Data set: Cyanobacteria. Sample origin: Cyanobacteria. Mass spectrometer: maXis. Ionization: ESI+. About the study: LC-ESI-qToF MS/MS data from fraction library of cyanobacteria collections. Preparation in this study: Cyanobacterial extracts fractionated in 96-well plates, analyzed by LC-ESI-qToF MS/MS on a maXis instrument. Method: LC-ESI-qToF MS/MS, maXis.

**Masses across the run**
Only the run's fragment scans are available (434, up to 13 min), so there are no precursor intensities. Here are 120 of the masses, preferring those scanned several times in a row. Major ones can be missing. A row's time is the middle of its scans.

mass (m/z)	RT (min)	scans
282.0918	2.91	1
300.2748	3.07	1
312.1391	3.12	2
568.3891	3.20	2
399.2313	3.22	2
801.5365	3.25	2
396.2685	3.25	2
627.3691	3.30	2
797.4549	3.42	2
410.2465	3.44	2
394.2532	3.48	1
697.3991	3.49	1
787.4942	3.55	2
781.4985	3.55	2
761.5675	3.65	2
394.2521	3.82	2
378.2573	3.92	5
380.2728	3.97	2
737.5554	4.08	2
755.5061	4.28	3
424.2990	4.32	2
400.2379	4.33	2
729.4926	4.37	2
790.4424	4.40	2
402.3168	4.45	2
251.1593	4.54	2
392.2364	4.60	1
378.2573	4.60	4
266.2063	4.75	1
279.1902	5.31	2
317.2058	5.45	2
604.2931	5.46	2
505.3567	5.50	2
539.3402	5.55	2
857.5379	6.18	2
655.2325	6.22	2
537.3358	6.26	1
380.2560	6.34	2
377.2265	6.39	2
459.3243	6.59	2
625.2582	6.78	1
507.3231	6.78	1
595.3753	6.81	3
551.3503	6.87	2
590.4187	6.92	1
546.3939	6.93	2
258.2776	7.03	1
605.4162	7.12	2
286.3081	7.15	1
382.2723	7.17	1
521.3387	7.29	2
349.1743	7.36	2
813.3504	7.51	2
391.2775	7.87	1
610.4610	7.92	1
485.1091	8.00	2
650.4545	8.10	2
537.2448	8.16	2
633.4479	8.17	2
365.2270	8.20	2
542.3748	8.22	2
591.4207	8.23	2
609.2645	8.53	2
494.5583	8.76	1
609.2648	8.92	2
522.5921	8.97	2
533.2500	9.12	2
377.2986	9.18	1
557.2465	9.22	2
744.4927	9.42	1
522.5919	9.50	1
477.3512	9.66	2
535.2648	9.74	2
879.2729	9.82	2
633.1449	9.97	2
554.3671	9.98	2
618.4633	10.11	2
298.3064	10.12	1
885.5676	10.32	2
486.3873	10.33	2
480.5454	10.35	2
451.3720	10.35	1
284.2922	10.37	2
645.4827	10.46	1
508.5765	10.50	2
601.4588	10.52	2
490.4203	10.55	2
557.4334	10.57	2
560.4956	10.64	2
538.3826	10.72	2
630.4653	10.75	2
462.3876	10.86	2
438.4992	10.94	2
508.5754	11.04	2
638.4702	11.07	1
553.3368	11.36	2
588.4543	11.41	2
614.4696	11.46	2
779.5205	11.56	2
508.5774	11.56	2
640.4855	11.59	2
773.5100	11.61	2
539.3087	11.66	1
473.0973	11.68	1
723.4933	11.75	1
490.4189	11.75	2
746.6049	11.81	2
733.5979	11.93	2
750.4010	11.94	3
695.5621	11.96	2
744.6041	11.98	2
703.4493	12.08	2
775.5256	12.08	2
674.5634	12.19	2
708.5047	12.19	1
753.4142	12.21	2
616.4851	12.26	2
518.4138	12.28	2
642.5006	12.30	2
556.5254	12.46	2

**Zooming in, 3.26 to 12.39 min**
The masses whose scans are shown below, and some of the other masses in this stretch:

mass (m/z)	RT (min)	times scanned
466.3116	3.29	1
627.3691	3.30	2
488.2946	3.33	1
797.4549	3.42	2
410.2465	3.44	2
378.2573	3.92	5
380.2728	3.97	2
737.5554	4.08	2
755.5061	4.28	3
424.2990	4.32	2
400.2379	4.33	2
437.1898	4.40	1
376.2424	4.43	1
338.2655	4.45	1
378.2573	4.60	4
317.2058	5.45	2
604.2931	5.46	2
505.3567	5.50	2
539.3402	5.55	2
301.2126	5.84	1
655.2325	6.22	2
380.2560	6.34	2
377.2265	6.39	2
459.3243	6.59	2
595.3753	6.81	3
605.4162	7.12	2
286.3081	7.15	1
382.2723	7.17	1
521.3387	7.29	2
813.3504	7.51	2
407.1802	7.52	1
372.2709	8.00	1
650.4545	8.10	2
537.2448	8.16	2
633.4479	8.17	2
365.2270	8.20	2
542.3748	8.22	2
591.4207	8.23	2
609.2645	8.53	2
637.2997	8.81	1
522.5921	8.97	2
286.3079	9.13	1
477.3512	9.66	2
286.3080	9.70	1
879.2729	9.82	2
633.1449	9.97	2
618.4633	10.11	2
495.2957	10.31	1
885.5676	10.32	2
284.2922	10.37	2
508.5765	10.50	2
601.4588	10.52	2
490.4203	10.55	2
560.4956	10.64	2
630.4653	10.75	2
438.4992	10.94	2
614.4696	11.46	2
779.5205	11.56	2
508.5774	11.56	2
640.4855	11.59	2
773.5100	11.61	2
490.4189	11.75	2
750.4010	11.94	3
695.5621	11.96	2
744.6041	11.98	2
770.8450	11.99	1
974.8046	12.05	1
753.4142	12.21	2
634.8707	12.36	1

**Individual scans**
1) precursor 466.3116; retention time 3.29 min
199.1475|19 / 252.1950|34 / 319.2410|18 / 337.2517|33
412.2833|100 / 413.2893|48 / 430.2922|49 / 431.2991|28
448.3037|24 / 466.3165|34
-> Tentatively glycocholic acid, CC(CCC(=O)NCC(=O)O)C1CCC2C3C(O)CC4CC(O)CCC4(C)C3CC(O)C12C or a related isomer (C26H43NO6, [M+H]+).
Fragment ions:
- 199.1475 C15H19+
- 252.1950 C15H26NO2+
- 319.2410 C24H31+
- 337.2517 C24H33O+
- 412.2833 C26H38NO3+ (loss of 3 H2O)
- 430.2922 C26H40NO4+ (loss of 2 H2O)
- 448.3037 C26H42NO5+ (loss of H2O)
- 466.3165 C26H44NO6+ (precursor)

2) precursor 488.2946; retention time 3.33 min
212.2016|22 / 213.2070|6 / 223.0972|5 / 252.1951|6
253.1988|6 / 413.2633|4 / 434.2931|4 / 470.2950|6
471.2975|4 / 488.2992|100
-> Elutes with scan 1, and together they fit one molecule, C26H43NO6, as [M+H]+ there and [M+Na]+ here. The ion is then C26H43NNaO6+.
Fragment ions:
- 212.2016 C13H26NO+
- 223.0972 C12H15O4+
- 413.2633 C24H38NaO4+ (loss of C2H5NO2)
- 434.2931 C25H40NO5+ (loss of CH3NaO)
- 488.2992 C26H43NNaO6+ (precursor)

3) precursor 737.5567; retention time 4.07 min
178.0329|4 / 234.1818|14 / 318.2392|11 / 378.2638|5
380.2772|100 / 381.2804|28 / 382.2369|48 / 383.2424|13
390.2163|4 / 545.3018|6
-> [M+Na]+ of C42H82O4S2; probably CCCCCCCCCCCCCCCCCCOC(=O)CCSSCCC(=O)OCCCCCCCCCCCCCCCCCC or a near isomer.

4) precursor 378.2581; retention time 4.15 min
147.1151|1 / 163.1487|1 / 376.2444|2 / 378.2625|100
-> Ion formula probably C20H37NNaO4+. This ion alone may not settle the call.

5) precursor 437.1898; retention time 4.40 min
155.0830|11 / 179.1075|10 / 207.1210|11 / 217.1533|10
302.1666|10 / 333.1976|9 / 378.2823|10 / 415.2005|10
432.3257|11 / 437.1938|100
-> Ion formula probably C24H30NaO6+. This ion alone may not settle the call.

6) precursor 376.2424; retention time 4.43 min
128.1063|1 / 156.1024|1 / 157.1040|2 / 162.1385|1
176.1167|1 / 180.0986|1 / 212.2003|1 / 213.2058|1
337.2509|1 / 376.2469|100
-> Ion formula probably C20H35NNaO4+. This ion alone may not settle the call.
Fragment ions:
- 128.1063 C7H14NO+
- 156.1024 C8H14NO2+
- 180.0986 C8H15NNaO2+
- 212.2003 C13H26NO+
- 376.2469 C20H35NNaO4+ (precursor)

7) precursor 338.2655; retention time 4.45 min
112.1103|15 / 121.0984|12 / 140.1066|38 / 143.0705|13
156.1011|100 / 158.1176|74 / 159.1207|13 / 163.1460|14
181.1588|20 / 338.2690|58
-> Ion formula probably C20H36NO3+.
Fragment ions:
- 112.1103 C7H14N+
- 140.1066 C8H14NO+
- 143.0705 C7H11O3+
- 156.1011 C8H14NO2+
- 158.1176 C8H16NO2+
- 181.1588 C12H21O+
- 338.2690 C20H36NO3+ (precursor)
Candidates for C20H35NO3 [M+H]+, with the chance of each:
- Palmyrolide A, CC1CCCC(=O)N(C)C=CCCC(C)C(=O)OC(C(C)(C)C)C1, p=19%
- other, p=81%

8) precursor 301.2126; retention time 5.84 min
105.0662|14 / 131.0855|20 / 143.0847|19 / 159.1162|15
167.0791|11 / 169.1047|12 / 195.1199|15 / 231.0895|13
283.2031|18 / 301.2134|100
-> Ion formula probably C18H30NaO2+. This ion alone may not settle the call.
Fragment ions:
- 131.0855 C10H11+
- 283.2031 C18H28NaO+ (loss of H2O)
- 301.2134 C18H30NaO2+ (precursor)

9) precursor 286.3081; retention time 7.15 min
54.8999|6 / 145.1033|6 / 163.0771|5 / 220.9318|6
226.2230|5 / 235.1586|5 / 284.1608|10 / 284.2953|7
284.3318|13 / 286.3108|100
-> Ion formula probably C18H40NO+. This scan alone may not settle the call.

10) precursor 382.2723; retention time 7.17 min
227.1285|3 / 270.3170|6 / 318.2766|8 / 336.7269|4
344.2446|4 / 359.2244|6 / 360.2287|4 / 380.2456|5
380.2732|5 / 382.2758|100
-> The ion is C23H37NNaO2+. This ion alone may not settle the call.

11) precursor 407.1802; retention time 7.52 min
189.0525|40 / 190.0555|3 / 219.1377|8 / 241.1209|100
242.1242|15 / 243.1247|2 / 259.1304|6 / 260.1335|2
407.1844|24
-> Likely formula C23H28O5 ([M+Na]+, ion C23H28NaO5+).

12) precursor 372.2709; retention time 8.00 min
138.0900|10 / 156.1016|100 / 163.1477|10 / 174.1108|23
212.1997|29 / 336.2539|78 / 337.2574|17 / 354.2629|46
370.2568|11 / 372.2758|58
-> Ion formula probably C20H38NO5+.
Fragment ions:
- 138.0900 C8H12NO+
- 156.1016 C8H14NO2+
- 163.1477 C12H19+
- 174.1108 C8H16NO3+
- 212.1997 C13H26NO+
- 336.2539 C20H34NO3+ (loss of 2 H2O)
- 354.2629 C20H36NO4+ (loss of H2O)
- 372.2758 C20H38NO5+ (precursor)

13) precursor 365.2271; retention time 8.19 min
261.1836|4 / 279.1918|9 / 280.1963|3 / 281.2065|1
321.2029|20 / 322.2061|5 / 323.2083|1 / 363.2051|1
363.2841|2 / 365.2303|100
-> Ion formula probably C19H34NaO5+. This scan alone may not settle the call.
Fragment ions:
- 279.1918 C15H28NaO3+ (loss of C4H6O2)
- 281.2065 C15H30NaO3+ (loss of C4H4O2)
- 365.2303 C19H34NaO5+ (precursor)

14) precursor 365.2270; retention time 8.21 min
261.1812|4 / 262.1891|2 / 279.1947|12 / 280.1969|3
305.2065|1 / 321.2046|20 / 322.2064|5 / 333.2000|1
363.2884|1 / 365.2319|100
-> Ion formula probably C19H34NaO5+. This scan alone may not settle the call.
Fragment ions:
- 261.1812 C15H26NaO2+
- 305.2065 C17H30NaO3+ (loss of C2H4O2)
- 333.2000 C18H30NaO4+ (loss of CH4O)
- 365.2319 C19H34NaO5+ (precursor)

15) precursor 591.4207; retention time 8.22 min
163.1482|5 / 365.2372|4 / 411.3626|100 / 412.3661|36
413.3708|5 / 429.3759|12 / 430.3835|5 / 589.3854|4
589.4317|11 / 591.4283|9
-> Tentatively CCC(CCC(C)C1CCC2C3C(=O)C=C4CC(OC5OC(CO)C(O)C(O)C5O)CCC4(C)C3CCC12C)C(C)C or a related isomer (C35H58O7, [M+H]+). Class: Steroids and steroid derivatives.
Fragment ions:
- 163.1482 C12H19+
- 411.3626 C29H47O+
- 429.3759 C29H49O2+
- 591.4283 C35H59O7+ (precursor)

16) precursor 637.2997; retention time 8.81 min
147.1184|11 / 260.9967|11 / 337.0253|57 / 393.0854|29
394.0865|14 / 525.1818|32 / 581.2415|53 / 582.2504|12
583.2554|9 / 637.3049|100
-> Likely formula C33H50O8P2 ([M+H]+, ion C33H51O8P2+).
Fragment ions:
- 147.1184 C11H15+
- 393.0854 C15H23O8P2+
- 525.1818 C25H35O8P2+
- 581.2415 C29H43O8P2+ (loss of C4H8)
- 583.2554 C29H45O8P2+ (loss of C4H6)
- 637.3049 C33H51O8P2+ (precursor)
Candidates for C33H50O8P2 [M+H]+, with the chance of each:
- CC(C)(C)c1ccc(OP2(=O)OCC3(CO2)COP(=O)(Oc2ccc(C(C)(C)C)cc2C(C)(C)C)OC3)c(C(C)(C)C)c1, p=48%
- other, p=52%

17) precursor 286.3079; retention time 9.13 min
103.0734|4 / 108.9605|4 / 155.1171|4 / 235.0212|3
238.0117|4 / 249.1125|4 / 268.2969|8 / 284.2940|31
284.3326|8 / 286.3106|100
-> The ion is C18H40NO+. This scan alone may not settle the call.

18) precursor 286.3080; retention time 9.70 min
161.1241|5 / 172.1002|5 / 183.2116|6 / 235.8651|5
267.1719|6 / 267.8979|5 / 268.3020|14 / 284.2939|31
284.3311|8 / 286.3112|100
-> Ion formula probably C18H40NO+. This scan alone may not settle the call.

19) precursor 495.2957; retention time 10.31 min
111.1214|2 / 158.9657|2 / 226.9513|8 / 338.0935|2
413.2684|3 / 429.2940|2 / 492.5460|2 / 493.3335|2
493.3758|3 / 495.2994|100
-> The ion is C29H45NaO3P+. This ion alone may not settle the call.

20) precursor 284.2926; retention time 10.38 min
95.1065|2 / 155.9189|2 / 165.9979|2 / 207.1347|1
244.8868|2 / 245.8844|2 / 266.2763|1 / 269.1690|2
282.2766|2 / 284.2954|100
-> Ion formula probably C18H38NO+. This scan alone may not settle the call.

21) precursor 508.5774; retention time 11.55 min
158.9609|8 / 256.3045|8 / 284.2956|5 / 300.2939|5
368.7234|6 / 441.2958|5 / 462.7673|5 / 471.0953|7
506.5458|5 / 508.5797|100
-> Ion formula probably C35H74N+. This scan alone may not settle the call.

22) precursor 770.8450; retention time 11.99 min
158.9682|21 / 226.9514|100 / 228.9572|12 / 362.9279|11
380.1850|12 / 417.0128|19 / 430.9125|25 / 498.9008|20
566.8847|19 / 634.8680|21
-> Reads as salt cluster ion (C11H7O18F6Na10+). This scan alone may not settle the call.

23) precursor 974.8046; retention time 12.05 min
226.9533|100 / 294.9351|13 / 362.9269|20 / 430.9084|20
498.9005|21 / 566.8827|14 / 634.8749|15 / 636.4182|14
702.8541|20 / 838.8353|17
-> Reads as salt cluster ion (C14H14O28Na15+). This scan alone may not settle the call.

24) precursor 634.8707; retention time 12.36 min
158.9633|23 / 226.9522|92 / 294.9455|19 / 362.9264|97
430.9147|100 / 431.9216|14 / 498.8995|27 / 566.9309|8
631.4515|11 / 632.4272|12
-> Likely inorganic or metal-containing ion.

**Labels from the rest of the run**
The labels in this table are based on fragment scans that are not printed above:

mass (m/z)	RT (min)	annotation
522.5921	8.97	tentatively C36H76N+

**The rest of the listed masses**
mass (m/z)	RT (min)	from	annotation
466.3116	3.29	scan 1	tentatively glycocholic acid or an isomer, C26H43NO6 [M+H]+
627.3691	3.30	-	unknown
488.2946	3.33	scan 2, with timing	probably [M+Na]+ of the molecule that gives 466.3116 (tentatively glycocholic acid or an isomer)
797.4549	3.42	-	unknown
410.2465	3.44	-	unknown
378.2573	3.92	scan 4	tentatively C20H37NNaO4+
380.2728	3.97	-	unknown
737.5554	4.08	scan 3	likely CCCCCCCCCCCCCCCCCCOC(=O)CCSSCCC(=O)OCCCCCCCCCCCCCCCCCC or an isomer, C42H82O4S2 [M+Na]+
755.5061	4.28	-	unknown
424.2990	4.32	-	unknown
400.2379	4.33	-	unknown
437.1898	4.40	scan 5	tentatively C24H30NaO6+
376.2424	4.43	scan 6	tentatively C20H35NNaO4+
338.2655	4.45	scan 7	tentatively C20H36NO3+
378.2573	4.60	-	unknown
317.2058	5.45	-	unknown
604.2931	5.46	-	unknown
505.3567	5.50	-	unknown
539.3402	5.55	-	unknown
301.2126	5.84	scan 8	tentatively C18H30NaO2+
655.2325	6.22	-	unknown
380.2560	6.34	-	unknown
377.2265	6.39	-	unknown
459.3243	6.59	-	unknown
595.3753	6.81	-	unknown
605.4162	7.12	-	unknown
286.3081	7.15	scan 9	tentatively C18H40NO+
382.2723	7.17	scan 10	probably C23H37NNaO2+
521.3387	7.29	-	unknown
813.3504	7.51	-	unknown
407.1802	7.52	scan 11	probably C23H28O5 [M+Na]+
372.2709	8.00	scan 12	tentatively C20H38NO5+
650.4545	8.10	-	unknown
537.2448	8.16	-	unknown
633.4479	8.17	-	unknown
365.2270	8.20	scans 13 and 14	tentatively C19H34NaO5+
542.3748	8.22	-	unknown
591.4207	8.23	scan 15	tentatively CCC(CCC(C)C1CCC2C3C(=O)C=C4CC(OC5OC(CO)C(O)C(O)C5O)CCC4(C)C3CCC12C)C(C)C or an isomer, C35H58O7 [M+H]+
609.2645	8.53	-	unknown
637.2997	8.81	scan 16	probably C33H50O8P2 [M+H]+
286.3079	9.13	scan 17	probably C18H40NO+
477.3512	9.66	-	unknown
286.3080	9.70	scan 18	tentatively C18H40NO+
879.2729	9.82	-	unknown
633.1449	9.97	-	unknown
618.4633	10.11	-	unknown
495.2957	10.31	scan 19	probably C29H45NaO3P+
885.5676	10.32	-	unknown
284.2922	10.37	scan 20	tentatively C18H38NO+
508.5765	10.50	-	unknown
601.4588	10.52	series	probably a PEG-type polymer or detergent, in a series 44.026 Da apart in neutral mass
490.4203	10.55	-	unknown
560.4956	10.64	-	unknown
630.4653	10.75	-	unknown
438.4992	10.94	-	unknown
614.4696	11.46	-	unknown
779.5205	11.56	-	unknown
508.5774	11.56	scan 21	tentatively C35H74N+
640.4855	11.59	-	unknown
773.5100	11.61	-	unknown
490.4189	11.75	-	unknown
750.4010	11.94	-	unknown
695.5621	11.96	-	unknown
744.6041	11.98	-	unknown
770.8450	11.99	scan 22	probably a salt cluster ion
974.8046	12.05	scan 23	probably a salt cluster ion
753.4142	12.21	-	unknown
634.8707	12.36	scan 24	probably an inorganic or metal-containing ion

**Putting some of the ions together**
- At 3.29 min, 2 masses probably come from one molecule, tentatively glycocholic acid or an isomer (C26H43NO6): 466.3116 [M+H]+ and 488.2946 [M+Na]+.